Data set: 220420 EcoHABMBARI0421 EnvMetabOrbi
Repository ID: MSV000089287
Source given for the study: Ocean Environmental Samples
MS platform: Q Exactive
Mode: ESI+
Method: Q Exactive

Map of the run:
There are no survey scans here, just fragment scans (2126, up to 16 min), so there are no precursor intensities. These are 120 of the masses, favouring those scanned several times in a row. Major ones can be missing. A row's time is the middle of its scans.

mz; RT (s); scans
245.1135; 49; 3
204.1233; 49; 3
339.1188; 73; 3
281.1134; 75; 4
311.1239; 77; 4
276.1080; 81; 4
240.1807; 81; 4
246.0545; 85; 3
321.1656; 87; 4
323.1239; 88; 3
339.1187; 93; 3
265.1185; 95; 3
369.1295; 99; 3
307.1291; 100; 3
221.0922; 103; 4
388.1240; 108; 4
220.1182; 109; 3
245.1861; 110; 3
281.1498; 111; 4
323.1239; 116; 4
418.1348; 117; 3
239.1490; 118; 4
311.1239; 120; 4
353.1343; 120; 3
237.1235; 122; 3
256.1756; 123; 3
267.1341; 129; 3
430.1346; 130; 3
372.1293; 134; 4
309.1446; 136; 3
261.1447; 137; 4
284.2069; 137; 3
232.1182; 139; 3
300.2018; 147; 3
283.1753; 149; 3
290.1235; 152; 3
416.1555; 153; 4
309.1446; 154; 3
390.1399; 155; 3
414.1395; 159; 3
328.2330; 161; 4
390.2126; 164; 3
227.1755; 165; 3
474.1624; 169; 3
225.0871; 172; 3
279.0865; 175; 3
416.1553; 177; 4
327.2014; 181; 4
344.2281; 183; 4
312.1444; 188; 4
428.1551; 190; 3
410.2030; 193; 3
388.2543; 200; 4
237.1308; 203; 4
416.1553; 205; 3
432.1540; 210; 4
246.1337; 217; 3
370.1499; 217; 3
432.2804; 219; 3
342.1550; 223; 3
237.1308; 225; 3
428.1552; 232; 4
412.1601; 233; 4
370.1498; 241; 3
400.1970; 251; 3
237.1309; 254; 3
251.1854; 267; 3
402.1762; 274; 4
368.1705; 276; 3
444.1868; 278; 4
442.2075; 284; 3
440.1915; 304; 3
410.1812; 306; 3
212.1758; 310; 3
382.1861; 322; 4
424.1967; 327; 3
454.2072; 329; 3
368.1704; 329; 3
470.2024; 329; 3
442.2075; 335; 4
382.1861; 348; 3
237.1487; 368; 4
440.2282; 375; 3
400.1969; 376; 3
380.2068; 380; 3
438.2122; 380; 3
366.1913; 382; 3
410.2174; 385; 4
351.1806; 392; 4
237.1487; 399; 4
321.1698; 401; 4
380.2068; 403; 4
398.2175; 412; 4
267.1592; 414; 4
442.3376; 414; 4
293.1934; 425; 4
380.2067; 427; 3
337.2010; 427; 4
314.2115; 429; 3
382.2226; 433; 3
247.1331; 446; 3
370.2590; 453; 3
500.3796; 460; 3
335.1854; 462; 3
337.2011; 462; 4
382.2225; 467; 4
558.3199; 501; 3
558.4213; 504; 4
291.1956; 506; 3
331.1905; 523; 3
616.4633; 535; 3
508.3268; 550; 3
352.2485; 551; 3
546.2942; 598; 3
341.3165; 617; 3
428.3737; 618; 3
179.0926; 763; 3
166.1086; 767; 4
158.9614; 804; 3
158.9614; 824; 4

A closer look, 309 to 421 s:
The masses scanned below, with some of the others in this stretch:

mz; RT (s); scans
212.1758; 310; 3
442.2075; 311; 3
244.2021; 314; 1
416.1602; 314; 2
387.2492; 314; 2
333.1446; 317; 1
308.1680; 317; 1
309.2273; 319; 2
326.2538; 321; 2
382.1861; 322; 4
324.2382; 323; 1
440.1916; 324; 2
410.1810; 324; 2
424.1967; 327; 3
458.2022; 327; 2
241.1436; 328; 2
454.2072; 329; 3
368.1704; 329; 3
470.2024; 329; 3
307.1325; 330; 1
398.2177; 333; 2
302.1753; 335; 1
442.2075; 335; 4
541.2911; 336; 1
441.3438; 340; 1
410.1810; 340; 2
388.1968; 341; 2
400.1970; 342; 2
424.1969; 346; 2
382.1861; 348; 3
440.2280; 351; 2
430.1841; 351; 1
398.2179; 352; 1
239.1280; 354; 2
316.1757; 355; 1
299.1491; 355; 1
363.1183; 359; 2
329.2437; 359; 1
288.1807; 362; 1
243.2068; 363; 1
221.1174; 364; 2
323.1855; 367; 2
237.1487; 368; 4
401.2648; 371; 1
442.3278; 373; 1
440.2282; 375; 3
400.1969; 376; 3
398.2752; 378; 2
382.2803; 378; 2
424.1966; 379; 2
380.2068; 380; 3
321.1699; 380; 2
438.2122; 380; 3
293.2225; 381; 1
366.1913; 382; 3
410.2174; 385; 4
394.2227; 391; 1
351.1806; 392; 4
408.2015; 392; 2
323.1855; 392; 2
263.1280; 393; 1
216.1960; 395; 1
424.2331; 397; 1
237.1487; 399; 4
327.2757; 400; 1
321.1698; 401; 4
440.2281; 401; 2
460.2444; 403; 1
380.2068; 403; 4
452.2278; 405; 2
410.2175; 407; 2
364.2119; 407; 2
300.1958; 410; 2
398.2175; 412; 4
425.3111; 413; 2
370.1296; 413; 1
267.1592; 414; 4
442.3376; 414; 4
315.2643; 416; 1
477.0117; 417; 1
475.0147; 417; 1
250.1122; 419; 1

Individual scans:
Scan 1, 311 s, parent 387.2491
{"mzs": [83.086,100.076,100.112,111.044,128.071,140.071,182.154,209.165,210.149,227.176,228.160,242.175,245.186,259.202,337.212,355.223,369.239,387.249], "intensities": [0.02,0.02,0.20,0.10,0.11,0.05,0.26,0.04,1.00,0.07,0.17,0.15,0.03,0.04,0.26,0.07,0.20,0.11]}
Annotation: Ion C19H35N2O6+, likely [M+H]+ of C19H34N2O6; structure open.
Peak formulas, by exact mass: 100.112 = C6H14N+ | 111.044 = C6H7O2+ | 128.071 = C6H10NO2+ | 140.071 = C7H10NO2+ | 182.154 = C11H20NO+ | 210.149 = C12H20NO2+ | 227.176 = C12H23N2O2+ | 228.160 = C12H22NO3+ | 242.175 = C13H24NO3+ | 259.202 = C13H27N2O3+ | 337.212 = C18H29N2O4+ | 355.223 = C18H31N2O5+ | 369.239 = C19H33N2O5+ | 387.249 = C19H35N2O6+ precursor

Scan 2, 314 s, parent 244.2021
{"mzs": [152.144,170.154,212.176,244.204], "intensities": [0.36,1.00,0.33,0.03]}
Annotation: The ion is C12H26N3O2+.
Peak formulas, by exact mass: 152.144 = C10H18N+ | 170.154 = C10H20NO+ | 212.176 = C11H22N3O+ | 244.204 = C12H26N3O2+ precursor

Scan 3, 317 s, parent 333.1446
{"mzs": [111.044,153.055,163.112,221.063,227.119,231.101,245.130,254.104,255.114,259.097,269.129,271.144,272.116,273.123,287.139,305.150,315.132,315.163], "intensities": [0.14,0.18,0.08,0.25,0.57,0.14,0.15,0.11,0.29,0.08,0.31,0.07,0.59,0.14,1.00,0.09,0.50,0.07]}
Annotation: Tentative composition C17H21N2O5+.
Peak formulas, by exact mass: 111.044 = C6H7O2+ | 153.055 = C8H9O3+ | 163.112 = C11H15O+ | 227.119 = C14H15N2O+ | 231.101 = C14H15O3+ | 245.130 = C14H17N2O2+ | 254.104 = C15H14N2O2+• | 255.114 = C15H15N2O2+ | 259.097 = C15H15O4+ | 269.129 = C16H17N2O2+ | 271.144 = C16H19N2O2+ | 272.116 = C15H16N2O3+• | 287.139 = C16H19N2O3+ | 305.150 = C16H21N2O4+

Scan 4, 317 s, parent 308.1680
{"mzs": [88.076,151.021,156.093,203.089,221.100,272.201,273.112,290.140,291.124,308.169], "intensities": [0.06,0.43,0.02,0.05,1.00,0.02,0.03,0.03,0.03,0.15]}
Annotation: The ion is C17H26NO2S+.
Peak formulas, by exact mass: 88.076 = C4H10NO+ | 151.021 = C8H7OS+ | 203.089 = C13H15S+ | 221.100 = C13H17OS+ | 308.169 = C17H26NO2S+ precursor

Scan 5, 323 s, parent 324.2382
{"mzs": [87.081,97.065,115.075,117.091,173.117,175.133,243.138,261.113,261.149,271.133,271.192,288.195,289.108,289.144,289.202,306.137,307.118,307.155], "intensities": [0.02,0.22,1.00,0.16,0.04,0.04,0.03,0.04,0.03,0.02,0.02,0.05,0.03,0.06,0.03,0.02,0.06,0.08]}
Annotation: Ion C15H34NO6+, likely [M+NH4]+ of C15H30O6; structure open.
Peak formulas, by exact mass: 97.065 = C6H9O+ | 115.075 = C6H11O2+ | 117.091 = C6H13O2+ | 173.117 = C9H17O3+

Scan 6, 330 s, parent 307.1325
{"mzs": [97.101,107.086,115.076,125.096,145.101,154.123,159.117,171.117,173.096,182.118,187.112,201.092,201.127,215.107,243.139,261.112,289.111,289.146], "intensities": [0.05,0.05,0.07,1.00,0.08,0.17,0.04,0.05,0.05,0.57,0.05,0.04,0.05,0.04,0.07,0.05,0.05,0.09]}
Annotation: Ion C12H23N2O5S+, likely [M+H]+ of C12H22N2O5S; structure open.
Peak formulas, by exact mass: 97.101 = C7H13+ | 107.086 = C8H11+ | 115.076 = C6H11O2+ | 125.096 = C8H13O+ | 145.101 = C11H13+ | 154.123 = C9H16NO+ | 159.117 = C12H15+ | 182.118 = C10H16NO2+
Ranked candidates for C12H22N2O5S [M+H]+: CCCCCC=CC(=O)NCC(=O)NCCS(=O)(=O)O (in silico) 18% | none of these 82%

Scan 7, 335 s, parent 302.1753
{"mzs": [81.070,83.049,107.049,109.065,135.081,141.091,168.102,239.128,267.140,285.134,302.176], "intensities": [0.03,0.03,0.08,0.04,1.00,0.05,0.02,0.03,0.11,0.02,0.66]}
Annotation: The ion is C18H24NO3+. Likely class: Benzene and substituted derivatives.
Peak formulas, by exact mass: 107.049 = C7H7O+ | 109.065 = C7H9O+ | 135.081 = C9H11O+ | 141.091 = C8H13O2+ | 302.176 = C18H24NO3+ precursor

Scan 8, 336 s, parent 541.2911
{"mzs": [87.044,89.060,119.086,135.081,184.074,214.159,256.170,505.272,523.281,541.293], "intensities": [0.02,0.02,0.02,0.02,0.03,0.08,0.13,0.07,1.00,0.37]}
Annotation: Tentative composition C30H41N2O7+.
Peak formulas, by exact mass: 214.159 = C15H20N+ | 256.170 = C17H22NO+ | 523.281 = C30H39N2O6+ | 541.293 = C30H41N2O7+ precursor
Ranked candidates for C30H40N2O7 [M+H]+: TMC-1D, CCCCC(C)CC(C)C=CC(=O)NC1=CC(O)(C=CC=CC=CC(=O)NC2=C(O)CCC2=O)C(O)CC1=O 7% | CC(O)C1C(C)CC2C3CC4C=CC(=O)C5=C(O)C(C(O)CCN=C(O)C=CCC4C3C3OC3C21)N(C)C5=O (in silico) 3% | none of these 90%

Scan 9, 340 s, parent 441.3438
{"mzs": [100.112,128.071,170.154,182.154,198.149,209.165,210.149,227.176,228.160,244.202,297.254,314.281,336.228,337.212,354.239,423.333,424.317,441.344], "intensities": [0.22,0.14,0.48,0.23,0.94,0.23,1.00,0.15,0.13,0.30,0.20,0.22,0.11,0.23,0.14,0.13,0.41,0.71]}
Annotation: Ion C23H45N4O4+, likely [M+H]+ of C23H44N4O4; structure open.
Peak formulas, by exact mass: 100.112 = C6H14N+ | 128.071 = C6H10NO2+ | 170.154 = C10H20NO+ | 182.154 = C11H20NO+ | 198.149 = C11H20NO2+ | 209.165 = C12H21N2O+ | 210.149 = C12H20NO2+ | 227.176 = C12H23N2O2+ | 228.160 = C12H22NO3+ | 244.202 = C12H26N3O2+ | 297.254 = C17H33N2O2+ | 314.281 = C17H36N3O2+ | 354.239 = C18H32N3O4+ | 423.333 = C23H43N4O3+ | 424.317 = C23H42N3O4+ | 441.344 = C23H45N4O4+ precursor

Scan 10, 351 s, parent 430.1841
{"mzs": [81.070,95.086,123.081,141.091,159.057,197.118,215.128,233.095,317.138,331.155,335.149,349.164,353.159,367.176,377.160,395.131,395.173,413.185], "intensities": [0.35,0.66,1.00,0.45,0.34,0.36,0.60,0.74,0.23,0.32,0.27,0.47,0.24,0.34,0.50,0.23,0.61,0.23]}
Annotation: The ion is C21H29NNaO7+. This ion alone may not settle the call.
Peak formulas, by exact mass: 81.070 = C6H9+ | 95.086 = C7H11+ | 123.081 = C8H11O+ | 141.091 = C8H13O2+ | 197.118 = C11H17O3+ | 215.128 = C11H19O4+ | 233.095 = C17H13O+ | 317.138 = C18H21O5+ | 331.155 = C19H23O5+ | 335.149 = C18H23O6+ | 349.164 = C19H25O6+ | 353.159 = C18H25O7+ | 367.176 = C19H27O7+ | 377.160 = C20H25O7+

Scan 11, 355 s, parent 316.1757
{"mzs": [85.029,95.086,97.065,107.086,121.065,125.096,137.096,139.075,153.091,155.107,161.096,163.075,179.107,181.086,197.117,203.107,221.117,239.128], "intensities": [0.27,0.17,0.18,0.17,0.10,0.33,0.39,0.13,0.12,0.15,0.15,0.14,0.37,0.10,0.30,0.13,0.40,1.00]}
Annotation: The ion is C15H26NO6+.
Peak formulas, by exact mass: 85.029 = C4H5O2+ | 95.086 = C7H11+ | 97.065 = C6H9O+ | 107.086 = C8H11+ | 121.065 = C8H9O+ | 125.096 = C8H13O+ | 137.096 = C9H13O+ | 139.075 = C8H11O2+ | 153.091 = C9H13O2+ | 155.107 = C9H15O2+ | 161.096 = C11H13O+ | 163.075 = C10H11O2+ | 179.107 = C11H15O2+ | 181.086 = C10H13O3+ | 197.117 = C11H17O3+ | 203.107 = C13H15O2+ | 221.117 = C13H17O3+ | 239.128 = C13H19O4+

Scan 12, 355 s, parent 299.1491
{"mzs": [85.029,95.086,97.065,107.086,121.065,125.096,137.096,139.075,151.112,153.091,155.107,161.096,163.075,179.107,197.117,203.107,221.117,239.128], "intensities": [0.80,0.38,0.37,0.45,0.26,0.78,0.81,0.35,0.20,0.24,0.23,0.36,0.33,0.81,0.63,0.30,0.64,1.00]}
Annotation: Ion C15H23O6+, likely [M+H]+ of C15H22O6; structure open.
Peak formulas, by exact mass: 85.029 = C4H5O2+ | 95.086 = C7H11+ | 97.065 = C6H9O+ | 107.086 = C8H11+ | 121.065 = C8H9O+ | 125.096 = C8H13O+ | 137.096 = C9H13O+ | 139.075 = C8H11O2+ | 151.112 = C10H15O+ | 153.091 = C9H13O2+ | 155.107 = C9H15O2+ | 161.096 = C11H13O+ | 163.075 = C10H11O2+ | 179.107 = C11H15O2+ | 197.117 = C11H17O3+ | 203.107 = C13H15O2+ | 221.117 = C13H17O3+ | 239.128 = C13H19O4+

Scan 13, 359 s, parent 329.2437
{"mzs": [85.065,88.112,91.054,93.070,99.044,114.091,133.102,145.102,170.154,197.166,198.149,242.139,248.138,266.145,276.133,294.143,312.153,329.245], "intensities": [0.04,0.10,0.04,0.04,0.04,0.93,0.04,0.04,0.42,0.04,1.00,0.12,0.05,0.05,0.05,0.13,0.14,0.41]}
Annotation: Ion C17H33N2O4+, likely [M+H]+ of C17H32N2O4; structure open.
Peak formulas, by exact mass: 88.112 = C5H14N+ | 114.091 = C6H12NO+ | 133.102 = C10H13+ | 170.154 = C10H20NO+ | 197.166 = C11H21N2O+ | 198.149 = C11H20NO2+ | 242.139 = C12H20NO4+ | 329.245 = C17H33N2O4+ precursor
Ranked candidates for C17H32N2O4 [M+H]+: CCCCCNC(=O)CCCCC(=O)NCCCCCC(=O)O (in silico) 21% | none of these 79%

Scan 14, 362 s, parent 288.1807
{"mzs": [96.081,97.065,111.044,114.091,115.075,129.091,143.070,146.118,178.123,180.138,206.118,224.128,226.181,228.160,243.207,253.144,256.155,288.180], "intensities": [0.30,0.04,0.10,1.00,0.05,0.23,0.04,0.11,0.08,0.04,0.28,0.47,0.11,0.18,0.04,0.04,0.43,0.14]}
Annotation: The ion is C14H26NO5+.
Peak formulas, by exact mass: 96.081 = C6H10N+ | 111.044 = C6H7O2+ | 114.091 = C6H12NO+ | 115.075 = C6H11O2+ | 129.091 = C7H13O2+ | 143.070 = C7H11O3+ | 146.118 = C7H16NO2+ | 178.123 = C11H16NO+ | 180.138 = C11H18NO+ | 206.118 = C12H16NO2+ | 224.128 = C12H18NO3+ | 226.181 = C13H24NO2+ | 228.160 = C12H22NO3+ | 253.144 = C14H21O4+ | 256.155 = C13H22NO4+ | 288.180 = C14H26NO5+ precursor

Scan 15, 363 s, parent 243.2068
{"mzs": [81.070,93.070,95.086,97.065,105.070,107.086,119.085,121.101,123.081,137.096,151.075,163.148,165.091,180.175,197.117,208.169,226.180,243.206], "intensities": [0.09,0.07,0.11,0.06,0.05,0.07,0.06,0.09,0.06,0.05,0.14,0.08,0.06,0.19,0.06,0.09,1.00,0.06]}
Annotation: The ion is C13H27N2O2+.
Peak formulas, by exact mass: 81.070 = C6H9+ | 93.070 = C7H9+ | 95.086 = C7H11+ | 97.065 = C6H9O+ | 105.070 = C8H9+ | 107.086 = C8H11+ | 119.085 = C9H11+ | 121.101 = C9H13+ | 123.081 = C8H11O+ | 163.148 = C12H19+ | 180.175 = C12H22N+ | 208.169 = C13H22NO+ | 226.180 = C13H24NO2+ | 243.206 = C13H27N2O2+ precursor

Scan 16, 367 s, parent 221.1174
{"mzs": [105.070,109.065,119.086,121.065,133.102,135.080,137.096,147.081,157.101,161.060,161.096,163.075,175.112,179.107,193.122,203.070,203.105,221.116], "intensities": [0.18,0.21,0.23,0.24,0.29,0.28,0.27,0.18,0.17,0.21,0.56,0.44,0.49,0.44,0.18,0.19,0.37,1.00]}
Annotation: Level 3: related to the [M+H]+ ion of Eremofortin B, CC(C)=C1CC2(C)C(=CC1=O)C1OC1C(O)C2C, with -C2H4 (-28.0313 Da). That gives C13H16O3 ([M+H]+). The scaffold is a hypothesis.
Peak formulas, by exact mass: 105.070 = C8H9+ | 109.065 = C7H9O+ | 119.086 = C9H11+ | 121.065 = C8H9O+ | 133.102 = C10H13+ | 135.080 = C9H11O+ | 137.096 = C9H13O+ | 147.081 = C10H11O+ | 157.101 = C12H13+ | 161.060 = C10H9O2+ | 161.096 = C11H13O+ | 163.075 = C10H11O2+ | 175.112 = C12H15O+ | 179.107 = C11H15O2+ | 193.122 = C12H17O2+ | 221.116 = C13H17O3+ precursor

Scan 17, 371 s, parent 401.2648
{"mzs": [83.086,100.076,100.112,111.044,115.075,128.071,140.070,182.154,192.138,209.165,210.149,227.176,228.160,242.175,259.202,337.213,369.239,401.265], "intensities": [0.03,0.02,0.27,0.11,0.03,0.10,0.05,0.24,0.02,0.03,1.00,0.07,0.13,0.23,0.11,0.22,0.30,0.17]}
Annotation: Ion C20H37N2O6+, likely [M+H]+ of C20H36N2O6; structure open.
Peak formulas, by exact mass: 100.112 = C6H14N+ | 111.044 = C6H7O2+ | 128.071 = C6H10NO2+ | 140.070 = C7H10NO2+ | 182.154 = C11H20NO+ | 210.149 = C12H20NO2+ | 227.176 = C12H23N2O2+ | 228.160 = C12H22NO3+ | 242.175 = C13H24NO3+ | 259.202 = C13H27N2O3+ | 337.213 = C18H29N2O4+ | 369.239 = C19H33N2O5+ | 401.265 = C20H37N2O6+ precursor
Ranked candidates for C20H36N2O6 [M+H]+: COC(=O)CCCCC(=O)NCCCCCCNC(=O)CCCCC(=O)OC 24% | O=C(O)CCCCCC(=O)NCCCCCCNC(=O)CCCCCC(=O)O 3% | none of these 73%

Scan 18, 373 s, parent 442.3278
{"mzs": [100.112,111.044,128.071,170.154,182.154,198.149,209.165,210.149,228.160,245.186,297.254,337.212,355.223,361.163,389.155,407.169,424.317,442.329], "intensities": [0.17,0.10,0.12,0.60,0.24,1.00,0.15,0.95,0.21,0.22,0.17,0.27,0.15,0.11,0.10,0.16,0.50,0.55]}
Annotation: Ion C23H44N3O5+, likely [M+H]+ of C23H43N3O5; structure open.
Peak formulas, by exact mass: 100.112 = C6H14N+ | 111.044 = C6H7O2+ | 128.071 = C6H10NO2+ | 170.154 = C10H20NO+ | 182.154 = C11H20NO+ | 198.149 = C11H20NO2+ | 209.165 = C12H21N2O+ | 210.149 = C12H20NO2+ | 228.160 = C12H22NO3+ | 245.186 = C12H25N2O3+ | 297.254 = C17H33N2O2+ | 355.223 = C18H31N2O5+ | 424.317 = C23H42N3O4+ | 442.329 = C23H44N3O5+ precursor

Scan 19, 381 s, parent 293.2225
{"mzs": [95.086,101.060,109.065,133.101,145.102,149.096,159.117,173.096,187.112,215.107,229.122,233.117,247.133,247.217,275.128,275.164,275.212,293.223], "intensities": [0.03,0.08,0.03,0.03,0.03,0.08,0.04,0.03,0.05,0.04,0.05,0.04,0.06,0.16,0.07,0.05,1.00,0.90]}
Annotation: The ion is C17H29N2O2+.
Peak formulas, by exact mass: 101.060 = C5H9O2+ | 149.096 = C10H13O+ | 159.117 = C12H15+ | 247.217 = C16H27N2+ | 275.212 = C17H27N2O+ | 293.223 = C17H29N2O2+ precursor

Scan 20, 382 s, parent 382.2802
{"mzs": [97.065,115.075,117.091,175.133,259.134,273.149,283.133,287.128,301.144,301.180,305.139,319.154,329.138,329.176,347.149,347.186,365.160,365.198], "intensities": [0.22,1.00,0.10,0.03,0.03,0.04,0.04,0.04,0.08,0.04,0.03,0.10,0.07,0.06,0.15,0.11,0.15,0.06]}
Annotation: Ion C18H40NO7+, likely [M+NH4]+ of C18H36O7; structure open.
Peak formulas, by exact mass: 97.065 = C6H9O+ | 115.075 = C6H11O2+ | 117.091 = C6H13O2+

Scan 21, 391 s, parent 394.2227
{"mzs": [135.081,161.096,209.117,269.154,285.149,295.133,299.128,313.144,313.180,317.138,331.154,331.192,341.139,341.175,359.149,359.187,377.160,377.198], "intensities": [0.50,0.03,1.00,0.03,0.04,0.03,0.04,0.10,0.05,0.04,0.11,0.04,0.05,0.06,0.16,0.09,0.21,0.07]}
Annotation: Bisphenol A bis(2,3-dihydroxypropyl) ether, CC(C)(c1ccc(OCC(O)CO)cc1)c1ccc(OCC(O)CO)cc1 or a close isomer (C21H28O6, [M+NH4]+). Likely class: Benzene and substituted derivatives.
Peak formulas, by exact mass: 135.081 = C9H11O+ | 209.117 = C12H17O3+ | 313.144 = C19H21O4+ | 313.180 = C20H25O3+ | 331.154 = C19H23O5+ | 341.175 = C21H25O4+
Ranked candidates for C21H28O6 [M+NH4]+: Bisphenol A bis(2,3-dihydroxypropyl) ether, CC(C)(c1ccc(OCC(O)CO)cc1)c1ccc(OCC(O)CO)cc1 45% | none of these 55%

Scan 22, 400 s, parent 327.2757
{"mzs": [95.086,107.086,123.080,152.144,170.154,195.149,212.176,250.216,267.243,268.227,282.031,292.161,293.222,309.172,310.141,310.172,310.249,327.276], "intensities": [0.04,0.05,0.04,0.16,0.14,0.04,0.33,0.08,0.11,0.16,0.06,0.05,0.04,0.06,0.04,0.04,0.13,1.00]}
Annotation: Ion C17H35N4O2+, likely [M+H]+ of C17H34N4O2; structure open.
Peak formulas, by exact mass: 95.086 = C7H11+ | 107.086 = C8H11+ | 123.080 = C8H11O+ | 152.144 = C10H18N+ | 170.154 = C10H20NO+ | 195.149 = C11H19N2O+ | 212.176 = C11H22N3O+ | 250.216 = C16H28NO+ | 267.243 = C16H31N2O+ | 268.227 = C16H30NO2+ | 310.249 = C17H32N3O2+ | 327.276 = C17H35N4O2+ precursor

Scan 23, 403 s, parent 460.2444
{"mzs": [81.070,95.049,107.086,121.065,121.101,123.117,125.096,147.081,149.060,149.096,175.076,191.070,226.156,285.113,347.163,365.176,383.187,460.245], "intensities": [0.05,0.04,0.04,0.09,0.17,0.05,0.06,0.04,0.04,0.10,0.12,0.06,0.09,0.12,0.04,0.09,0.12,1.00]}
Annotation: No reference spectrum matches. Tentative formulas, best first: C24H34N3O6+, score 0.75. The first would be C24H33N3O6 as [M+H]+. Assuming C24H34N3O6+: assigned product ions: 383.187 C23H27O5+, 365.176 C23H25O4+, 285.113 C17H17O4+, 226.156 C11H20N3O2+, 191.070 C11H11O3+, 175.076 C11H11O2+, 149.096 C10H13O+, 149.060 C9H9O2+, 147.081 C10H11O+, 125.096 C8H13O+, 123.117 C9H15+, 121.101 C9H13+, 121.065 C8H9O+, 107.086 C8H11+, 95.049 C6H7O+, 81.070 C6H9+.

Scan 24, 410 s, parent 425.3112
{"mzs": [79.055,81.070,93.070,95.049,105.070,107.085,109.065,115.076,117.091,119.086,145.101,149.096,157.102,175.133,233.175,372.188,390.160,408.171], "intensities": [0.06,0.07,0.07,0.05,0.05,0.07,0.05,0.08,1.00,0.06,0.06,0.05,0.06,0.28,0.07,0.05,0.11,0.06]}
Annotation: [M+H]+ of C21H44O8; probably PPG (7), CC(O)COC(C)COC(C)COC(C)COC(C)COC(C)COC(C)CO or a near isomer. Likely class: Organooxygen compounds.
Peak formulas, by exact mass: 79.055 = C6H7+ | 81.070 = C6H9+ | 93.070 = C7H9+ | 95.049 = C6H7O+ | 105.070 = C8H9+ | 107.085 = C8H11+ | 109.065 = C7H9O+ | 115.076 = C6H11O2+ | 117.091 = C6H13O2+ | 119.086 = C9H11+ | 145.101 = C11H13+ | 149.096 = C10H13O+ | 157.102 = C12H13+ | 175.133 = C9H19O3+ | 233.175 = C12H25O4+
Ranked candidates for C21H44O8 [M+H]+: PPG (7), CC(O)COC(C)COC(C)COC(C)COC(C)COC(C)COC(C)CO 29% | CC(O)COCC(C)OCC(C)OCC(C)OCC(C)OCC(C)OCC(C)O 5% | OCCCOCCCOCCCOCCCOCCCOCCCOCCCO 4% | none of these 62%

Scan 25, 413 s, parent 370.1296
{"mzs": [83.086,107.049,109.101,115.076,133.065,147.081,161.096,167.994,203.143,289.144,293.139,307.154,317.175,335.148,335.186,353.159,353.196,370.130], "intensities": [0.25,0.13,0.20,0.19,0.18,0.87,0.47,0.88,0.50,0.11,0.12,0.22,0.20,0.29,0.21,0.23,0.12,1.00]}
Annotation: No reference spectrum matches. Tentative formulas, best first: C18H22ClN3NaO2+, score 0.11. Fragments with one fitting formula: 115.076 C6H11O2+, 109.101 C8H13+, 107.049 C7H7O+, 83.086 C6H11+.

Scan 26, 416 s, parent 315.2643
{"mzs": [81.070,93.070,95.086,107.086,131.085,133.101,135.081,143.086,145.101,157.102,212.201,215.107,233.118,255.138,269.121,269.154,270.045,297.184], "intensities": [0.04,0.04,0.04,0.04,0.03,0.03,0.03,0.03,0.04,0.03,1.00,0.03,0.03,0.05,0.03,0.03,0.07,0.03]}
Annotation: The ion is C17H35N2O3+.
Peak formulas, by exact mass: 93.070 = C7H9+ | 95.086 = C7H11+ | 107.086 = C8H11+ | 212.201 = C13H26NO+
Ranked candidates for C17H34N2O3 [M+H]+: 2-[3-(decanoylamino)propyl-dimethylazaniumyl]acetate, CCCCCCCCCC(=O)NCCC[N+](C)(C)CC(=O)[O-] 49% | none of these 51%

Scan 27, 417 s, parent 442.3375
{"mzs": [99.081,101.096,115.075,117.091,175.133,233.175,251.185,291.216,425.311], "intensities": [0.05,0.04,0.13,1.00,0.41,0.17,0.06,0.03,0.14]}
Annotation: Comes out with scan 24, and together they fit one molecule, C21H44O8, as [M+H]+ there and [M+NH4]+ here. Likely PPG (7), CC(O)COC(C)COC(C)COC(C)COC(C)COC(C)COC(C)CO (C21H44O8, [M+NH4]+).
Peak formulas, by exact mass: 99.081 = C6H11O+ | 101.096 = C6H13O+ | 115.075 = C6H11O2+ | 117.091 = C6H13O2+ | 175.133 = C9H19O3+ | 233.175 = C12H25O4+ | 251.185 = C12H27O5+ | 425.311 = C21H45O8+
Ranked candidates for C21H44O8 [M+NH4]+: PPG (7), CC(O)COC(C)COC(C)COC(C)COC(C)COC(C)COC(C)CO 76% | CC(O)COCC(C)OCC(C)OCC(C)OCC(C)OCC(C)OCC(C)O 4% | none of these 20%

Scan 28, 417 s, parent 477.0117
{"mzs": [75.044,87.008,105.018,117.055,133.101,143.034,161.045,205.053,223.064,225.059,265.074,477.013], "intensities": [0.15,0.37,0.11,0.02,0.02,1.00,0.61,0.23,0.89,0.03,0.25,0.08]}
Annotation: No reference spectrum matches. No confident formula. Fragments with one fitting formula: 161.045 C6H9O5+, 143.034 C6H7O4+, 105.018 C3H5O4+, 87.008 C3H3O3+, 75.044 C3H7O2+.

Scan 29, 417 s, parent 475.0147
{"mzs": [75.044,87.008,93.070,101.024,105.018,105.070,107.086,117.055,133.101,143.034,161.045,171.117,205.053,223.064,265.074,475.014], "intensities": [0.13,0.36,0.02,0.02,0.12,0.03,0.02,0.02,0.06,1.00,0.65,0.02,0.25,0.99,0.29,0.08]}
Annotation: Likely metal adduct ion.

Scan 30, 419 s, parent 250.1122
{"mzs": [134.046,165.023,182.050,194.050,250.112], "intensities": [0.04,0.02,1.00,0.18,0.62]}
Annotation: The ion is C11H16N5S+.
Peak formulas, by exact mass: 182.050 = C6H8N5S+ | 194.050 = C7H8N5S+ | 250.112 = C11H16N5S+ precursor

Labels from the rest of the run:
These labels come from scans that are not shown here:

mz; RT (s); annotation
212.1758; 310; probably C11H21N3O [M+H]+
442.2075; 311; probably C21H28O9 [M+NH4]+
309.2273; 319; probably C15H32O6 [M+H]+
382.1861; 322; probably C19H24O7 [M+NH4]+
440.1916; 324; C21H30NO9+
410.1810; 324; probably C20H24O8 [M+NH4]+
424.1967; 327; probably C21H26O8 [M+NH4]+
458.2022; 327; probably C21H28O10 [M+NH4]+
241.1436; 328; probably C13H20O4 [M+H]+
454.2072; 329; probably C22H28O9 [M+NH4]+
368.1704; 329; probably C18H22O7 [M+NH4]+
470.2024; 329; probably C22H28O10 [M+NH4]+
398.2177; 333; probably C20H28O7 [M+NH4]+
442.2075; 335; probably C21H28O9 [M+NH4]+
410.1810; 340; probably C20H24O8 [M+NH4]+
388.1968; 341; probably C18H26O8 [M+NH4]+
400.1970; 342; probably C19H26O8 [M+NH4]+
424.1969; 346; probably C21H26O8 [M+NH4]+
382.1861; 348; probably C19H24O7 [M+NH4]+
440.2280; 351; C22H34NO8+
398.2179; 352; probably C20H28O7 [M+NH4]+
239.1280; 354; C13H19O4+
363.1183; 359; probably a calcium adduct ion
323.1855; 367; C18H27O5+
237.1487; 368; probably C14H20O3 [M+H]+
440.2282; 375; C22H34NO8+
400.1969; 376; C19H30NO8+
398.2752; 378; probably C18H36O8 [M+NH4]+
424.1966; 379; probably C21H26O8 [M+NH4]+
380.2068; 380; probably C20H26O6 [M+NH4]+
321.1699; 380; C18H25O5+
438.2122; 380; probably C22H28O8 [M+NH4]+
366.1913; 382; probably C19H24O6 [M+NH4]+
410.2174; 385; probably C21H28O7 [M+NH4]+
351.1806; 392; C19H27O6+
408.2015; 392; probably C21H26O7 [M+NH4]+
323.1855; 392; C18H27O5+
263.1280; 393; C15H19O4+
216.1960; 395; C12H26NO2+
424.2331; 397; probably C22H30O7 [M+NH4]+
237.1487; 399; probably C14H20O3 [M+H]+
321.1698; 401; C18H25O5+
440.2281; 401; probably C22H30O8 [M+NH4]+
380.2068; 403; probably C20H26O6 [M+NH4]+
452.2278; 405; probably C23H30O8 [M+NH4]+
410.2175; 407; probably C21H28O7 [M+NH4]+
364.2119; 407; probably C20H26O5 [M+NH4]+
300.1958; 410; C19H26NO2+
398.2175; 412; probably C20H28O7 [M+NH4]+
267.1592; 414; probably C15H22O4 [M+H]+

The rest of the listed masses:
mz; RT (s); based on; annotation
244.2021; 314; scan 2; C12H26N3O2+
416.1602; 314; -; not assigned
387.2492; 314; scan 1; probably C19H34N2O6 [M+H]+
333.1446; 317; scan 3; tentatively C17H21N2O5+
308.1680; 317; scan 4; C17H26NO2S+
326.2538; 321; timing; probably [M+NH4]+ of the molecule that gives 309.2273 (C15H32O6)
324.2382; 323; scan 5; probably C15H30O6 [M+NH4]+
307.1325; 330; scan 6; probably C12H22N2O5S [M+H]+
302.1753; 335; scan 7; C18H24NO3+
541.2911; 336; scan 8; tentatively C30H41N2O7+
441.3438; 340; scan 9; probably C23H44N4O4 [M+H]+
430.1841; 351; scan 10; probably C21H29NNaO7+
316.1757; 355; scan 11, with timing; probably [M+NH4]+ of the molecule that gives 299.1491 (C15H22O6)
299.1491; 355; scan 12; probably C15H22O6 [M+H]+
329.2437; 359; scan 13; probably C17H32N2O4 [M+H]+
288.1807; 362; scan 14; C14H26NO5+
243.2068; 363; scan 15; C13H27N2O2+
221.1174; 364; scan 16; probably C13H16O3 [M+H]+
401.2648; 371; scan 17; probably C20H36N2O6 [M+H]+
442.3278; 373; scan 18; probably C23H43N3O5 [M+H]+
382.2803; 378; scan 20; probably C18H36O7 [M+NH4]+
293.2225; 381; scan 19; C17H29N2O2+
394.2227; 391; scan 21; Bisphenol A bis(2,3-dihydroxypropyl) ether or an isomer, C21H28O6 [M+NH4]+, usually a lab contaminant
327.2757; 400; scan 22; probably C17H34N4O2 [M+H]+
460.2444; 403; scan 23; not assigned
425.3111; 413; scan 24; likely PPG (7) or an isomer, C21H44O8 [M+H]+, usually a lab contaminant
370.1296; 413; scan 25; not assigned
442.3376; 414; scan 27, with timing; probably [M+NH4]+ of the molecule that gives 425.3111 (likely PPG (7) or an isomer), usually a lab contaminant
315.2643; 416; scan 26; C17H35N2O3+
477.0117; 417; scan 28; not assigned
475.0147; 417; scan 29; probably a metal adduct ion
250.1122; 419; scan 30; C11H16N5S+

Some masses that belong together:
- At 319 s, 2 masses probably come from one molecule, C15H32O6: 309.2273 [M+H]+ and 326.2538 [M+NH4]+.
- At 355 s, 2 masses probably come from one molecule, C15H22O6: 299.1491 [M+H]+ and 316.1757 [M+NH4]+.
- At 413 s, 2 masses probably come from one molecule, likely PPG (7) or an isomer (C21H44O8), usually a lab contaminant: 425.3111 [M+H]+ and 442.3376 [M+NH4]+.